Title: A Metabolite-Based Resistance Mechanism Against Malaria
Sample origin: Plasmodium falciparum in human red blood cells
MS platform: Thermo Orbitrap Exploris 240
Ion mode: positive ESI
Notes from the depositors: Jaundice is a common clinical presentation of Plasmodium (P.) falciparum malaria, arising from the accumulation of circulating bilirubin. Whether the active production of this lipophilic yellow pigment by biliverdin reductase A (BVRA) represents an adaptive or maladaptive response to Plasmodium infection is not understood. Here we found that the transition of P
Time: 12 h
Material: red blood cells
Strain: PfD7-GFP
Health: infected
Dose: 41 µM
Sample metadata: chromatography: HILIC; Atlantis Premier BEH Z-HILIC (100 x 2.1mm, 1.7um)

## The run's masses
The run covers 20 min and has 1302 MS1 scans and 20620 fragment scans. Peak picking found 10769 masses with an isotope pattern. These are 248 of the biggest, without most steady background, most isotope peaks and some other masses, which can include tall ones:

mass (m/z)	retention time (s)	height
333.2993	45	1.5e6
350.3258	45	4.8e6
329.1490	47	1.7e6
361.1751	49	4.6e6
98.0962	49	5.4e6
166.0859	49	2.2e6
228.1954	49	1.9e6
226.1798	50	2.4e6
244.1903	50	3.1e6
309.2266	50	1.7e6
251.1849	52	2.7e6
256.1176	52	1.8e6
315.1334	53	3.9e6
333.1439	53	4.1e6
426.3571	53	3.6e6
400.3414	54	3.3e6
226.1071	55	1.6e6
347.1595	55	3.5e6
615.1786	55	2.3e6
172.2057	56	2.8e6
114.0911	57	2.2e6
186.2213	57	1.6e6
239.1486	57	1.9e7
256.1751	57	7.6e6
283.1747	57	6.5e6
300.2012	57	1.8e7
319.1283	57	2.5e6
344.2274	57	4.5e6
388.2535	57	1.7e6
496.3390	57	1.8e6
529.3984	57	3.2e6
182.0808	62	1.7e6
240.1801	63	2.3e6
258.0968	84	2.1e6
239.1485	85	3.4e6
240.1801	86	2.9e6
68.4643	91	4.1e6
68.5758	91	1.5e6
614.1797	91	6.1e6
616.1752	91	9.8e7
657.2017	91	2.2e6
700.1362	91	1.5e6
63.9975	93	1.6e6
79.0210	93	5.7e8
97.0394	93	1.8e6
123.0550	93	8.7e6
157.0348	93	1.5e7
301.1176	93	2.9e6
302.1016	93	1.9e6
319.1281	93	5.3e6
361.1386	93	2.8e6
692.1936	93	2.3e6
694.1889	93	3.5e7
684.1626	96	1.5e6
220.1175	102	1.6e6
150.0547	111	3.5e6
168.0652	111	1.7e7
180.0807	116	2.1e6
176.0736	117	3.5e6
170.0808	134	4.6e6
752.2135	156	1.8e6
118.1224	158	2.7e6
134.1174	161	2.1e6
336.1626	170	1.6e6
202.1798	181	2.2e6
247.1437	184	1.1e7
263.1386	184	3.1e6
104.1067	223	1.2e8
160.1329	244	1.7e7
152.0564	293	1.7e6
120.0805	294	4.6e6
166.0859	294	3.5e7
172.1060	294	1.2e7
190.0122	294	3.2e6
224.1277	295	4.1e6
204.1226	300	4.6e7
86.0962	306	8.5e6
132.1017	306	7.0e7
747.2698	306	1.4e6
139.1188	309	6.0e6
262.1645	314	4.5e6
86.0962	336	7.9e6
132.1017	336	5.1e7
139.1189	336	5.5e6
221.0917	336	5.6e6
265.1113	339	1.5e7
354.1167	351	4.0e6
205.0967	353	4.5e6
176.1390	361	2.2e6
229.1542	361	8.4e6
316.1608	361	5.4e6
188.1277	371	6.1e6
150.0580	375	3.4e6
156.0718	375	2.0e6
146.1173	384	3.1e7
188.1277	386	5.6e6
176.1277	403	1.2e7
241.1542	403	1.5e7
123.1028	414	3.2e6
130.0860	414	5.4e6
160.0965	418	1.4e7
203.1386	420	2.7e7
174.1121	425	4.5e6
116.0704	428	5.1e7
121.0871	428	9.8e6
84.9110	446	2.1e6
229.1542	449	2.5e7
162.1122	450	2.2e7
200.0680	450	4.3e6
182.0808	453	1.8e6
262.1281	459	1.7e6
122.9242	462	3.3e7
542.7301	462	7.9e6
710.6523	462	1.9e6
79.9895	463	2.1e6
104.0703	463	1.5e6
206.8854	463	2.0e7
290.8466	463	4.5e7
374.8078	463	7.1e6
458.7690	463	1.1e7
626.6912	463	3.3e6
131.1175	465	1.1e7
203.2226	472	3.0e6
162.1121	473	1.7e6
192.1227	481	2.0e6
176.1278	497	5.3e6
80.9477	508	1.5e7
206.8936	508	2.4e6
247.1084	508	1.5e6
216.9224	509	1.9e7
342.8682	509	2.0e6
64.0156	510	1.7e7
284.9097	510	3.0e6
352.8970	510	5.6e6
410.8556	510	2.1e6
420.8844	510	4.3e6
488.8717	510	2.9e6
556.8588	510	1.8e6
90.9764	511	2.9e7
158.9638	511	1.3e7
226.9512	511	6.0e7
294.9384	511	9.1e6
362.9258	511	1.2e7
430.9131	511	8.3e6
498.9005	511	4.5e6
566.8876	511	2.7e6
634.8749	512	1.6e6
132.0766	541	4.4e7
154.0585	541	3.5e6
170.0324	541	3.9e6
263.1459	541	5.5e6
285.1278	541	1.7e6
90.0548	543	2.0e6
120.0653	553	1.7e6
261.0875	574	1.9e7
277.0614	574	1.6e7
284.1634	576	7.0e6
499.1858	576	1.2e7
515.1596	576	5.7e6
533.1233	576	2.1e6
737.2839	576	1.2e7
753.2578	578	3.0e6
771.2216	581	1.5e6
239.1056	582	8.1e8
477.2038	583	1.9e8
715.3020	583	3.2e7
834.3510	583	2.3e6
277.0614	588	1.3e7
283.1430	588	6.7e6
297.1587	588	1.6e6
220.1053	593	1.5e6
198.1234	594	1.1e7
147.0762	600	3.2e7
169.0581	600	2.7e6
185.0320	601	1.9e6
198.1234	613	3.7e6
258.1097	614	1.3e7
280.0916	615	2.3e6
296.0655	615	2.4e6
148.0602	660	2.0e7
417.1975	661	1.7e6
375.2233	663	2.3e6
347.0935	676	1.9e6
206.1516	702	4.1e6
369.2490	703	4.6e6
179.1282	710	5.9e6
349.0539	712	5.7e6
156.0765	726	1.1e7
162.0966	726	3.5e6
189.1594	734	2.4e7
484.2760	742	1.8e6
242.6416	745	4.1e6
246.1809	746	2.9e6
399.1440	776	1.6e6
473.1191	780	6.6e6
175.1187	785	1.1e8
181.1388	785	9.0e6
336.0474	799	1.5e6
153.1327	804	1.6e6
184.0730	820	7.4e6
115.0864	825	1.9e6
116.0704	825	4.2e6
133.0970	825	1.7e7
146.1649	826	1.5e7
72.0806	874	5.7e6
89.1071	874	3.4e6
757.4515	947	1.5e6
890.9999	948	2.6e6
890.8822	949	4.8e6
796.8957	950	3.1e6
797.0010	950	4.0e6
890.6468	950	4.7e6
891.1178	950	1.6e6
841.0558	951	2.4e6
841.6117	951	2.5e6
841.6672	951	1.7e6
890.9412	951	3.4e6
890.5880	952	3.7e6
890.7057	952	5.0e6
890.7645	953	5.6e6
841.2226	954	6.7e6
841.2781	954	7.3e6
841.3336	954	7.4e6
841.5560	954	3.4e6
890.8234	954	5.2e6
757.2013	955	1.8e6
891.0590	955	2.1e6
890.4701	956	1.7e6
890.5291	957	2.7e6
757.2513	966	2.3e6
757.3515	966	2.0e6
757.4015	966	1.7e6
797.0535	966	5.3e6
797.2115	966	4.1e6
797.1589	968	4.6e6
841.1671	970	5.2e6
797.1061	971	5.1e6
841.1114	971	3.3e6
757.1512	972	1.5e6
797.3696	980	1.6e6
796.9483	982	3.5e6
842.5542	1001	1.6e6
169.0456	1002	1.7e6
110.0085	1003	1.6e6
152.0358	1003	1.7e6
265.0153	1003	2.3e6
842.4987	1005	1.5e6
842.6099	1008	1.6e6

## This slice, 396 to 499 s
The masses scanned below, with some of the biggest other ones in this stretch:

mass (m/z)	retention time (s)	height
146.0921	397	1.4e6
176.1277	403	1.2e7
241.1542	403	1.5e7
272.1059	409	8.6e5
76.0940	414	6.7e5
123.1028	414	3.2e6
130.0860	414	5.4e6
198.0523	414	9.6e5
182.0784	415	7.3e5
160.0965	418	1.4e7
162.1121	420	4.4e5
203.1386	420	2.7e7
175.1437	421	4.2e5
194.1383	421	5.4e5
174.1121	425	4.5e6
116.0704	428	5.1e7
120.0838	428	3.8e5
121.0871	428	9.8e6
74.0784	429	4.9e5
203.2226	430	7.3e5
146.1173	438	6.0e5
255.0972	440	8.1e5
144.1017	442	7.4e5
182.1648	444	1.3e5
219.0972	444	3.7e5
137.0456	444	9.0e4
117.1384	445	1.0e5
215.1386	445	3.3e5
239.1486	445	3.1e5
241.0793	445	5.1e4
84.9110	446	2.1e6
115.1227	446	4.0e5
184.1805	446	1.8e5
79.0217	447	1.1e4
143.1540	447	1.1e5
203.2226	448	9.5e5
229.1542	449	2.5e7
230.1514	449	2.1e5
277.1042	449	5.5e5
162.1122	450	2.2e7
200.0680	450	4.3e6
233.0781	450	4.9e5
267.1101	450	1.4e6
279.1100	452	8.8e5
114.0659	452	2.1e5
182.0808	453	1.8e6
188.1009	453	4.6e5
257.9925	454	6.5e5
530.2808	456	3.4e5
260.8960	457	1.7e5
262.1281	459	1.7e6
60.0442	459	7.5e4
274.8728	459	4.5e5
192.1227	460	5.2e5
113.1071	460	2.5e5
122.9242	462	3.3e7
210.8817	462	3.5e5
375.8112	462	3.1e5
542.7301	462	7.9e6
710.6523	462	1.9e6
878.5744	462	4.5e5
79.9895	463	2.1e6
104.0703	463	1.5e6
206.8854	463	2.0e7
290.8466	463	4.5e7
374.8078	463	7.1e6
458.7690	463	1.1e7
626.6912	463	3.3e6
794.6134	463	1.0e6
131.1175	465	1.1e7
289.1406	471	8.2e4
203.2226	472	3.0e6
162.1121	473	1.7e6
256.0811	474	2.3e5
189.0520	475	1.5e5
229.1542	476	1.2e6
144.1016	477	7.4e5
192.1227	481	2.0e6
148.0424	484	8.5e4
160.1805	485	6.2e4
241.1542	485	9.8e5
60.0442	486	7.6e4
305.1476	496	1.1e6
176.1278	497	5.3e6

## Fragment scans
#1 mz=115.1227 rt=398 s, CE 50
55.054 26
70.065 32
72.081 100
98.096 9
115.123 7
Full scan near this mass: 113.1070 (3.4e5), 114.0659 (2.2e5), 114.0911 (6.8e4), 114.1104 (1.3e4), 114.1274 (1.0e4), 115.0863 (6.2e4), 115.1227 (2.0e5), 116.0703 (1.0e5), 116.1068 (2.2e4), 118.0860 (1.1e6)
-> Ion C6H15N2+, likely [M+H]+ of C6H14N2; structure open.
Possible structures for C6H14N2 [M+H]+ (probability): 0.05 2,4,5-trimethylimidazolidine, CC1NC(C)C(C)N1; 0.04 2-methyl-1,3-diazepane, CC1NCCCCN1; 0.04 N'-ethenylbutane-1,4-diamine, C=CNCCCCN; 0.03 2-(aziridin-1-yl)-2-methylpropan-1-amine, CC(C)(CN)N1CC1; 0.84 other
Annotated peaks: 55.054: C4H7+ (C2H8N2 lost); 70.065: C4H8N+ (C2H7N lost); 72.081: C4H10N+ (C2H5N lost); 98.096: C6H12N+ (NH3 lost); 115.123: C6H15N2+ precursor

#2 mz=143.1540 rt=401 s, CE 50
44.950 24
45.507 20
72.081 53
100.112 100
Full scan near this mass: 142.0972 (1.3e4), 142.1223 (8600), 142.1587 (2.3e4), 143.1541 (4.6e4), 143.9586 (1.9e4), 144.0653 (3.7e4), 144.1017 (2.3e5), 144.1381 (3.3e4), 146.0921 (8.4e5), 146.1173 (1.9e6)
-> Ion formula C8H19N2+; adduct and structure open.
Annotated peaks: 72.081: C4H10N+ (C4H9N lost); 100.112: C6H14N+ (C2H5N lost)

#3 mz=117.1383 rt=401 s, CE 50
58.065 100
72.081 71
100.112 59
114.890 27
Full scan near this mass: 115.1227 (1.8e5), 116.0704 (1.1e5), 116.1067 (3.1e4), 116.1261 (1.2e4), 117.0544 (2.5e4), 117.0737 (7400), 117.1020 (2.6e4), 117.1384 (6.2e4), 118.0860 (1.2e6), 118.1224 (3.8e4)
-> Ion C6H17N2+, likely [M+H]+ of C6H16N2; structure open. Class: Organonitrogen compounds.
Annotated peaks: 58.065: C3H8N+ (C3H9N lost); 72.081: C4H10N+ (C2H7N lost); 100.112: C6H14N+ (NH3 lost)

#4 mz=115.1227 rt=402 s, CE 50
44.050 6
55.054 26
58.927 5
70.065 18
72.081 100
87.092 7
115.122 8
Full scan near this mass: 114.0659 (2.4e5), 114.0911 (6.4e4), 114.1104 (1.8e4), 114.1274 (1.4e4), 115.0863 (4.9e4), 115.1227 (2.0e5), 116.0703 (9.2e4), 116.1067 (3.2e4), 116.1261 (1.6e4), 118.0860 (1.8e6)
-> Ion C6H15N2+, likely [M+H]+ of C6H14N2; structure open.
Possible structures for C6H14N2 [M+H]+ (probability): 0.05 2,4,5-trimethylimidazolidine, CC1NC(C)C(C)N1; 0.04 2-methyl-1,3-diazepane, CC1NCCCCN1; 0.04 N'-ethenylbutane-1,4-diamine, C=CNCCCCN; 0.03 2-(aziridin-1-yl)-2-methylpropan-1-amine, CC(C)(CN)N1CC1; 0.84 other
Annotated peaks: 44.050: C2H6N+ (C4H9N lost); 55.054: C4H7+ (C2H8N2 lost); 70.065: C4H8N+ (C2H7N lost); 72.081: C4H10N+ (C2H5N lost); 87.092: C4H11N2+ (C2H4 lost); 115.122: C6H15N2+ precursor

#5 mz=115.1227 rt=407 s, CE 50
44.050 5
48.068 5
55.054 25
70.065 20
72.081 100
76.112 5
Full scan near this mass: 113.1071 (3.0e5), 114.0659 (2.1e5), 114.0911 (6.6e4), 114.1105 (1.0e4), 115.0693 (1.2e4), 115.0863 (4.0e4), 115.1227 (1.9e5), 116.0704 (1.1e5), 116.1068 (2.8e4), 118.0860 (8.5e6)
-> Ion C6H15N2+, likely [M+H]+ of C6H14N2; structure open.
Possible structures for C6H14N2 [M+H]+ (probability): 0.05 2,4,5-trimethylimidazolidine, CC1NC(C)C(C)N1; 0.04 2-methyl-1,3-diazepane, CC1NCCCCN1; 0.04 N'-ethenylbutane-1,4-diamine, C=CNCCCCN; 0.03 2-(aziridin-1-yl)-2-methylpropan-1-amine, CC(C)(CN)N1CC1; 0.84 other
Annotated peaks: 44.050: C2H6N+ (C4H9N lost); 55.054: C4H7+ (C2H8N2 lost); 70.065: C4H8N+ (C2H7N lost); 72.081: C4H10N+ (C2H5N lost)

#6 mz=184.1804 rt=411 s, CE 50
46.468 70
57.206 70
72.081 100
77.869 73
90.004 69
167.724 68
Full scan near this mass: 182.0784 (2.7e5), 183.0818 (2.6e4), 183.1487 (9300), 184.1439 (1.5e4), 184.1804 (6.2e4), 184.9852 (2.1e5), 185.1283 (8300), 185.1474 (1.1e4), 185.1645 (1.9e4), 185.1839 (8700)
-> Ion formula C10H22N3+; adduct and structure open. A better scan would help confirm this. Some main peaks are unassigned, so the spectrum may be mixed.

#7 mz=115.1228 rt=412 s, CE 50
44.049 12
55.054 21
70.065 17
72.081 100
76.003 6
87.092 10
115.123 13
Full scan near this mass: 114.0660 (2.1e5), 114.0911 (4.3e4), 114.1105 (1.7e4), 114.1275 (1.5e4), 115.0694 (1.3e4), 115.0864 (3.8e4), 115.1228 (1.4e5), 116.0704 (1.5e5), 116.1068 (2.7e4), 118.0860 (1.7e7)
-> Ion C6H15N2+, likely [M+H]+ of C6H14N2; structure open.
Possible structures for C6H14N2 [M+H]+ (probability): 0.05 2,4,5-trimethylimidazolidine, CC1NC(C)C(C)N1; 0.04 2-methyl-1,3-diazepane, CC1NCCCCN1; 0.04 N'-ethenylbutane-1,4-diamine, C=CNCCCCN; 0.03 2-(aziridin-1-yl)-2-methylpropan-1-amine, CC(C)(CN)N1CC1; 0.84 other
Annotated peaks: 44.049: C2H6N+ (C4H9N lost); 55.054: C4H7+ (C2H8N2 lost); 70.065: C4H8N+ (C2H7N lost); 72.081: C4H10N+ (C2H5N lost); 87.092: C4H11N2+ (C2H4 lost); 115.123: C6H15N2+ precursor

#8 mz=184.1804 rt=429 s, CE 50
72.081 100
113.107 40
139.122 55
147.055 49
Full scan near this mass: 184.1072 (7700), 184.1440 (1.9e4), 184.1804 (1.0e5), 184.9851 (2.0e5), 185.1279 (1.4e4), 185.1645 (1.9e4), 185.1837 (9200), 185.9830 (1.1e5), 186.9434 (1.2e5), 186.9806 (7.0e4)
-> Ion C10H22N3+, likely [M+H]+ of C10H21N3; structure open.
Annotated peaks: 72.081: C4H10N+; 113.107: C6H13N2+ (C4H9N lost); 139.122: C8H15N2+ (C2H7N lost)

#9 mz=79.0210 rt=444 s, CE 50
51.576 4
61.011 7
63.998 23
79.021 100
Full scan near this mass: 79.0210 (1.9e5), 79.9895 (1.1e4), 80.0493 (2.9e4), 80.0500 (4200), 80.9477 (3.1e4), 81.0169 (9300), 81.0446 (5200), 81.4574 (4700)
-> [M+H]+ of C2H6OS: Dimethyl sulfoxide, C[S+](C)[O-].
Possible structures for C2H6OS [M+H]+ (probability): 0.90 Dimethyl sulfoxide, C[S+](C)[O-]; 0.10 other
Annotated peaks: 61.011: C2H5S+ (H2O lost); 79.021: C2H7OS+ precursor

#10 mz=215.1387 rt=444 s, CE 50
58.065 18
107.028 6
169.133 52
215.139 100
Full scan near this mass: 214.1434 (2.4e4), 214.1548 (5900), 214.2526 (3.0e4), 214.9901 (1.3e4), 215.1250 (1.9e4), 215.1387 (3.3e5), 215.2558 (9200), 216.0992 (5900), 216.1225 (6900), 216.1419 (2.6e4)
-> Ion C10H19N2O3+, likely [M+H]+ of C10H18N2O3; structure open. Class: Carboxylic acids and derivatives.
Annotated peaks: 58.065: C3H8N+; 169.133: C9H17N2O+ (CH2O2 lost); 215.139: C10H19N2O3+ precursor

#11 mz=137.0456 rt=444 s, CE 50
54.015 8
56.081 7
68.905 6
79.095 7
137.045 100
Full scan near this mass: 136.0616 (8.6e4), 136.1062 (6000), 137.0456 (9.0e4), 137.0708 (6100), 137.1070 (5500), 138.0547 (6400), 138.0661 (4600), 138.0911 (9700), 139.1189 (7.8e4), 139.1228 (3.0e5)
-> Ion formula probably C5H5N4O+. A better scan would help confirm this.

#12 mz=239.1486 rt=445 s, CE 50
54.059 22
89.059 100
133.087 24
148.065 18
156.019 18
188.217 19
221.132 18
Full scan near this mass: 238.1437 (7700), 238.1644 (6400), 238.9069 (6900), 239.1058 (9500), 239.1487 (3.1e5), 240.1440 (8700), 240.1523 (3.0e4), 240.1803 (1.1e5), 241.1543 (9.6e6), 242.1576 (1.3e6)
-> Tentatively pentaethylene glycol, OCCOCCOCCOCCOCCO (C10H22O6, [M+H]+).
Possible structures for C10H22O6 [M+H]+ (probability): 0.57 pentaethylene glycol, OCCOCCOCCOCCOCCO; 0.43 other
Annotated peaks: 89.059: C4H9O2+; 133.087: C6H13O3+

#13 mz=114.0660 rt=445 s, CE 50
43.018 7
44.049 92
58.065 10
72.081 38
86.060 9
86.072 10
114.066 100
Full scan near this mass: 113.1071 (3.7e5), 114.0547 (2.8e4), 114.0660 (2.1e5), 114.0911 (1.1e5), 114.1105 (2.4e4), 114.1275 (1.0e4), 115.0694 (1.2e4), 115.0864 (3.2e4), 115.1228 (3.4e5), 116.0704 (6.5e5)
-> [M+H]+ of C4H7N3O, probably Creatinine, CN1CC(=O)NC1=N. Class: Carboxylic acids and derivatives.
Possible structures for C4H7N3O [M+H]+ (probability): 0.87 Creatinine, CN1CC(=O)NC1=N; 0.13 other
Annotated peaks: 43.018: C2H3O+ (C2H5N3 lost); 44.049: C2H6N+ (C2H2N2O lost); 58.065: C3H8N+ (CN2O lost); 86.072: C3H8N3+ (CO lost); 114.066: C4H8N3O+ precursor

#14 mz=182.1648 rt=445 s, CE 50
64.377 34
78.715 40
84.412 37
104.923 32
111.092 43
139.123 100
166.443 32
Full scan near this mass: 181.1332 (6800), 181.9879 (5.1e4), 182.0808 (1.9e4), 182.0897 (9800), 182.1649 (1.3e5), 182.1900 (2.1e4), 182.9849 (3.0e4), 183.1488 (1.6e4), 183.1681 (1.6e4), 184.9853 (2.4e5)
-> Ion C10H20N3+, likely [M+H]+ of C10H19N3; structure open. Some main peaks are unassigned, so the spectrum may be mixed.

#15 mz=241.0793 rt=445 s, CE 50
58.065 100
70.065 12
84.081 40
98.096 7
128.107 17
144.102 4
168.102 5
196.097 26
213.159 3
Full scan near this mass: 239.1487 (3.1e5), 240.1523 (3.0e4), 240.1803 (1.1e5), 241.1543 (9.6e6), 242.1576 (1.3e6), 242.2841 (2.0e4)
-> Ion C8H14N2NaO5+, likely [M+Na]+ of C8H14N2O5; structure open. Class: Carboxylic acids and derivatives. Another ion of the same compound would help confirm this. The spectrum may be mixed.
Annotated peaks: 58.065: C3H8N+; 70.065: C4H8N+; 84.081: C5H10N+; 98.096: C6H12N+; 128.107: C7H14NO+; 144.102: C7H14NO2+ (CNNaO3 lost)

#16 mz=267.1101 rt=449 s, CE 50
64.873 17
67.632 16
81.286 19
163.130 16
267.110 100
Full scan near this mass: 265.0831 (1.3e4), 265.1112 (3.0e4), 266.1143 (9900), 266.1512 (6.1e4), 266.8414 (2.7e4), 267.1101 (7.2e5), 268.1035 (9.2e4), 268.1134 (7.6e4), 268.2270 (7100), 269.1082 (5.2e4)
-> Ion formula C11H20KN2O3+; adduct and structure open. Another ion of the same compound would help confirm this.

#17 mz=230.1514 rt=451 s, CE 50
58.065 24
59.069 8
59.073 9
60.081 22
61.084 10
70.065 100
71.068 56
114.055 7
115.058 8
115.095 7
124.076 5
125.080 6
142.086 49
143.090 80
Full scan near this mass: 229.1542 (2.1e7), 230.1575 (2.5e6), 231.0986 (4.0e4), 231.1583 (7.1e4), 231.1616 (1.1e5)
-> Small ions: 142.086 C7H12NO2+, 124.076 C7H10NO+, 114.055 C5H8NO2+, 70.065 C4H8N+, 60.081 C3H10N+, 58.065 C3H8N+. Commonly read as 70.065 (proline immonium), though other structures fit. No confident formula. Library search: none. The spectrum may be mixed.

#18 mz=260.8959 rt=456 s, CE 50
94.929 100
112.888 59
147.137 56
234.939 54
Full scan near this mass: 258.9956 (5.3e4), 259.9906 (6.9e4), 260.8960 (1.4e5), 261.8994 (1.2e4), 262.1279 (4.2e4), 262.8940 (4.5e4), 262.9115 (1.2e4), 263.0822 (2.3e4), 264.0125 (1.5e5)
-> Reads as inorganic or metal-containing ion.

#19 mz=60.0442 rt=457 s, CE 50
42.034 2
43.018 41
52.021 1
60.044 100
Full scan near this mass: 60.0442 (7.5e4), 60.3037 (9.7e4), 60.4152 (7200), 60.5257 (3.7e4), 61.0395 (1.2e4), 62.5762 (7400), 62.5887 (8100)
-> Ion formula C2H6NO+; adduct and structure open. The spectrum may be mixed.
Annotated peaks: 42.034: C2H4N+ (H2O lost); 43.018: C2H3O+ (NH3 lost); 60.044: C2H6NO+ precursor

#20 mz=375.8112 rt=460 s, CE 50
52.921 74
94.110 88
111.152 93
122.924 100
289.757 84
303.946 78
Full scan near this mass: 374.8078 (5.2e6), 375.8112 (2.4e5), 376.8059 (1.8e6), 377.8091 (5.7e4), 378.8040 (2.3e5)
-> Reads as inorganic or metal-containing ion.

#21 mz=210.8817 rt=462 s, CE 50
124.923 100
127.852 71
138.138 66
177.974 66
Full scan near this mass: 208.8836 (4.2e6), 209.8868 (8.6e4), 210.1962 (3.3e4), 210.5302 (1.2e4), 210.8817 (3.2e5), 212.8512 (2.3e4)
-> Reads as inorganic or metal-containing ion.

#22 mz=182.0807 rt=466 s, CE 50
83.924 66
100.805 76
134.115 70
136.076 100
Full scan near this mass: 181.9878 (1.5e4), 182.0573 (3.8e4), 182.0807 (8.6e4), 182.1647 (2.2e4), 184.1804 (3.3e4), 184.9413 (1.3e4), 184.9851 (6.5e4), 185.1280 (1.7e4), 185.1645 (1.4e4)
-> Ion C9H12NO3+, likely [M+H]+ of C9H11NO3; structure open. Some main peaks are unassigned, so the spectrum may be mixed.

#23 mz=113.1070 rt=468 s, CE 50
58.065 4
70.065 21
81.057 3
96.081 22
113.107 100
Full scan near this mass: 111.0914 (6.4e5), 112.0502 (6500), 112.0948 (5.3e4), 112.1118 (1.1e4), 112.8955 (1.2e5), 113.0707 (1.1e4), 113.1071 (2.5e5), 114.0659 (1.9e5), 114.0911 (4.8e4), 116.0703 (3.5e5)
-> Ion C6H13N2+, likely [M+H]+ of C6H12N2; structure open.
Annotated peaks: 58.065: C3H8N+ (C3H5N lost); 70.065: C4H8N+ (C2H5N lost); 96.081: C6H10N+ (NH3 lost); 113.107: C6H13N2+ precursor

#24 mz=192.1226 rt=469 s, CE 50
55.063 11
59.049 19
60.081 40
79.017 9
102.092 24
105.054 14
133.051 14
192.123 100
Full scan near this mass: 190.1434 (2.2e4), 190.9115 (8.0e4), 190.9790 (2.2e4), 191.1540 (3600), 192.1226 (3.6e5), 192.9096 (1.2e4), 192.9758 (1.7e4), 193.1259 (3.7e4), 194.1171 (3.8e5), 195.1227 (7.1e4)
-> Ion formula C8H18NO4+; adduct and structure open.
Annotated peaks: 59.049: C3H7O+; 60.081: C3H10N+; 102.092: C5H12NO+ (C3H6O3 lost); 105.054: C4H9O3+ (C4H9NO lost); 192.123: C8H18NO4+ precursor

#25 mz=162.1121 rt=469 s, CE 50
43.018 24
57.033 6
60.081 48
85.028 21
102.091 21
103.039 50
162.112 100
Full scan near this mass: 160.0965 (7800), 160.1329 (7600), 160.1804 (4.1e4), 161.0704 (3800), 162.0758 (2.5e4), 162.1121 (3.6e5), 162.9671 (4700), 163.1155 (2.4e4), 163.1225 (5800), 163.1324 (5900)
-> Ion formula C7H16NO3+; adduct and structure open. Class: Organonitrogen compounds.
Annotated peaks: 43.018: C2H3O+; 57.033: C3H5O+; 60.081: C3H10N+; 85.028: C4H5O2+; 102.091: C5H12NO+ (C2H4O2 lost); 103.039: C4H7O3+ (C3H9N lost); 162.112: C7H16NO3+ precursor

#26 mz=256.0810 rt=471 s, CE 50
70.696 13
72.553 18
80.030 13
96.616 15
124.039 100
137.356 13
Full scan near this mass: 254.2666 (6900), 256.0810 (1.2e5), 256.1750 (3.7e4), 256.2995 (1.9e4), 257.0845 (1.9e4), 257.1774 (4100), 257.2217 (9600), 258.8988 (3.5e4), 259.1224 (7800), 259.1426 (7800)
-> [M+H]+ of C11H13NO6, probably ribosylnicotinic acid, O=C([O-])c1ccc[n+](C2OC(CO)C(O)C2O)c1. A better scan would help confirm this.
Possible structures for C11H13NO6 [M+H]+ (probability): 0.72 ribosylnicotinic acid, O=C([O-])c1ccc[n+](C2OC(CO)C(O)C2O)c1; 0.03 O=C([O-])c1ccc[n+](C2OCC(O)C(O)C2O)c1; 0.25 other
Annotated peaks: 124.039: C6H6NO2+ from *[n+]1cccc(C(=O)[O-])c1

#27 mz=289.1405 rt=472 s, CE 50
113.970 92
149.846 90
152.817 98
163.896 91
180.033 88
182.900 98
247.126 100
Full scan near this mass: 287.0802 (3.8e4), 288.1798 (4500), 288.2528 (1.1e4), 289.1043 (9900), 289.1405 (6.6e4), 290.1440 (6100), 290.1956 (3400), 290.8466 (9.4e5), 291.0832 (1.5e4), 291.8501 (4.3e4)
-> Ion formula probably C12H26KO5+. Another ion of the same compound would help confirm this. Some main peaks are unassigned, so the spectrum may be mixed.

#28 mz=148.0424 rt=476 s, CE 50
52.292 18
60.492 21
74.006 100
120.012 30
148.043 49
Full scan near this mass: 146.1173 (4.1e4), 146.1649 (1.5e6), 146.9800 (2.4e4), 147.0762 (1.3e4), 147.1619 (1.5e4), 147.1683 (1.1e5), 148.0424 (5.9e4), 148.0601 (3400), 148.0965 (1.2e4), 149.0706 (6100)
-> Ion C5H10NO2S+, likely [M+H]+ of C5H9NO2S; structure open. Class: Carboxylic acids and derivatives.
Possible structures for C5H9NO2S [M+H]+ (probability): 0.08 thiomorpholine-3-carboxylic acid, O=C(O)C1CSCCN1; 0.03 ethyl 2-imino-2-methylsulfanylacetate, CCOC(=O)C(=N)SC; 0.89 other
Annotated peaks: 74.006: C2H4NS+ (C3H6O2 lost); 120.012: C3H6NO2S+ (C2H4 lost); 148.043: C5H10NO2S+ precursor

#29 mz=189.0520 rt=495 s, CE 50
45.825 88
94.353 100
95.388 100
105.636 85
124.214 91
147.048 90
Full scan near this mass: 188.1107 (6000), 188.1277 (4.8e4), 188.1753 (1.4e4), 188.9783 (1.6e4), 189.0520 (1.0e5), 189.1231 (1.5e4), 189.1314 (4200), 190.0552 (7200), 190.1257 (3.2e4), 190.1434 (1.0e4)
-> Ion formula C6H14KO4+; adduct and structure open. Another ion of the same compound would help confirm this. Some main peaks are unassigned, so the spectrum may be mixed.

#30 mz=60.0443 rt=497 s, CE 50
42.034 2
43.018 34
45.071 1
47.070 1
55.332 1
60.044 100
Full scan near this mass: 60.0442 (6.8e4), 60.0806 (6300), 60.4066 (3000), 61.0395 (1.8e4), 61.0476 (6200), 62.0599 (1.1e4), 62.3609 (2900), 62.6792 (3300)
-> Ion formula C2H6NO+; adduct and structure open.
Annotated peaks: 42.034: C2H4N+ (H2O lost); 43.018: C2H3O+ (NH3 lost); 60.044: C2H6NO+ precursor

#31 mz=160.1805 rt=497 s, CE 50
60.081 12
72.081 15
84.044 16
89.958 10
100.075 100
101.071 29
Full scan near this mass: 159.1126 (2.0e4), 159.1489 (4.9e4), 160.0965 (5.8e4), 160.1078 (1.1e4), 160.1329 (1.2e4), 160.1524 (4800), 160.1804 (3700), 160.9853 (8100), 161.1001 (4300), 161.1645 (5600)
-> Ion formula C8H22N3+; adduct and structure open. A better scan would help confirm this. The spectrum may be mixed.

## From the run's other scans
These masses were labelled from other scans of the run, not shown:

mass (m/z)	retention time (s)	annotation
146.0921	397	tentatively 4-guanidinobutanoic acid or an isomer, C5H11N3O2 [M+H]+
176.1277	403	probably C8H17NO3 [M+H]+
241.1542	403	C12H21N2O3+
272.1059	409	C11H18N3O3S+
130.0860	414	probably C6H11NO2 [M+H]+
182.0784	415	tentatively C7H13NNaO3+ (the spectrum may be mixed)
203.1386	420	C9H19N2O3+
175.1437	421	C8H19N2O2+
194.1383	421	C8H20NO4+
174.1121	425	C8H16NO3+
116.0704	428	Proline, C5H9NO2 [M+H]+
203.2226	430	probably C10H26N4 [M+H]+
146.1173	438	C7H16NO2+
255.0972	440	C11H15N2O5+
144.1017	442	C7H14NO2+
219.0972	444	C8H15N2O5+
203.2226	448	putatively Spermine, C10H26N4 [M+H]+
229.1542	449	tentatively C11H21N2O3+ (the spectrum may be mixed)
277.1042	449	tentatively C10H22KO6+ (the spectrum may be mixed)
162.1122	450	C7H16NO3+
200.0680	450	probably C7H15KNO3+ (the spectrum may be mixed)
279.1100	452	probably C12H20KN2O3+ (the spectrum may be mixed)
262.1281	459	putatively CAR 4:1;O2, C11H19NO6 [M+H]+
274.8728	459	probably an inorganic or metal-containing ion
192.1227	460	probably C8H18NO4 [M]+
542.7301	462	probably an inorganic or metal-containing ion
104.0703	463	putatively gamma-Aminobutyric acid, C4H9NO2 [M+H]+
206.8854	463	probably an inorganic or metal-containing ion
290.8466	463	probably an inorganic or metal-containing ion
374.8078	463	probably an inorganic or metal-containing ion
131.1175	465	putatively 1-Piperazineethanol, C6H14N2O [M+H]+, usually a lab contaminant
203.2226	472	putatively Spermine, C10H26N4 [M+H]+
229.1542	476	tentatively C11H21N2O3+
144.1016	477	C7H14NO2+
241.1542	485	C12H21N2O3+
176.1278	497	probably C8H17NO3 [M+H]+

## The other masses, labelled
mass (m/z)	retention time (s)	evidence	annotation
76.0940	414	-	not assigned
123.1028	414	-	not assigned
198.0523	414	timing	probably [M+K]+ of the molecule that gives 182.0784 (tentatively C7H13NO3)
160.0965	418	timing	probably [M+H]+ of the molecule that gives 182.0784 (tentatively C7H13NO3)
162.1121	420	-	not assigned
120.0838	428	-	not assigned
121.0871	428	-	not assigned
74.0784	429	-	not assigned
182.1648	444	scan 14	probably C10H19N3 [M+H]+ (the spectrum may be mixed)
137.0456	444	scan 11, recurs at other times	tentatively C5H5N4O+ (perhaps background, or a peak's tail)
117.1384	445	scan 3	probably C6H16N2 [M+H]+
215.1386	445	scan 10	probably C10H18N2O3 [M+H]+
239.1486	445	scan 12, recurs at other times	tentatively pentaethylene glycol, C10H22O6 [M+H]+, usually a lab contaminant (perhaps background, or a peak's tail)
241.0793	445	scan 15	probably C8H14N2O5 [M+Na]+ (the spectrum may be mixed)
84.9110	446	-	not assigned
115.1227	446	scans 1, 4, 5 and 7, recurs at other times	probably C6H14N2 [M+H]+ (perhaps background, or a peak's tail)
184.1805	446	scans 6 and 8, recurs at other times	probably C10H21N3 [M+H]+ (perhaps background, or a peak's tail)
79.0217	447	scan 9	Dimethyl sulfoxide, C2H6OS [M+H]+, usually a lab contaminant
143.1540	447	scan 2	C8H19N2+
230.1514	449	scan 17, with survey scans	probably an isotope peak of 229.1542
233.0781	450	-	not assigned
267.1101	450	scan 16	probably C11H20KN2O3+
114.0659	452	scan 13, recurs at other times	likely Creatinine, C4H7N3O [M+H]+ (perhaps background, or a peak's tail)
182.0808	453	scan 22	probably C9H11NO3 [M+H]+ (the spectrum may be mixed)
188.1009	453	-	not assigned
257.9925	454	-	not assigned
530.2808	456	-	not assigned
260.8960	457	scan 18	probably an inorganic or metal-containing ion
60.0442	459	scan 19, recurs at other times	C2H6NO+ (the spectrum may be mixed) (perhaps background, or a peak's tail)
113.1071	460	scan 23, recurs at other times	probably C6H12N2 [M+H]+ (perhaps background, or a peak's tail)
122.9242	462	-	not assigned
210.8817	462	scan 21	probably an inorganic or metal-containing ion
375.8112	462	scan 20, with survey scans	probably an isotope peak of 374.8078
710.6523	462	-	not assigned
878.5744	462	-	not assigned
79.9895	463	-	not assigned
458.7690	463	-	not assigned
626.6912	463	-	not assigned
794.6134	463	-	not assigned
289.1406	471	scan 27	tentatively C12H26KO5+ (the spectrum may be mixed)
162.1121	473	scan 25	C7H16NO3+
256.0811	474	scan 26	likely ribosylnicotinic acid, C11H13NO6 [M+H]+
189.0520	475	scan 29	probably C6H14KO4+ (the spectrum may be mixed)
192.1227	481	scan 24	C8H18NO4+
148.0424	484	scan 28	probably C5H9NO2S [M+H]+
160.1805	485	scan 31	probably C8H22N3+ (the spectrum may be mixed)
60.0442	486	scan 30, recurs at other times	C2H6NO+ (perhaps background, or a peak's tail)
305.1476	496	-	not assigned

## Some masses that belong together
- At 415 s, 3 masses probably come from one molecule, C7H13NO3: 182.0784 [M+Na]+, 160.0965 [M+H]+ and 198.0523 [M+K]+.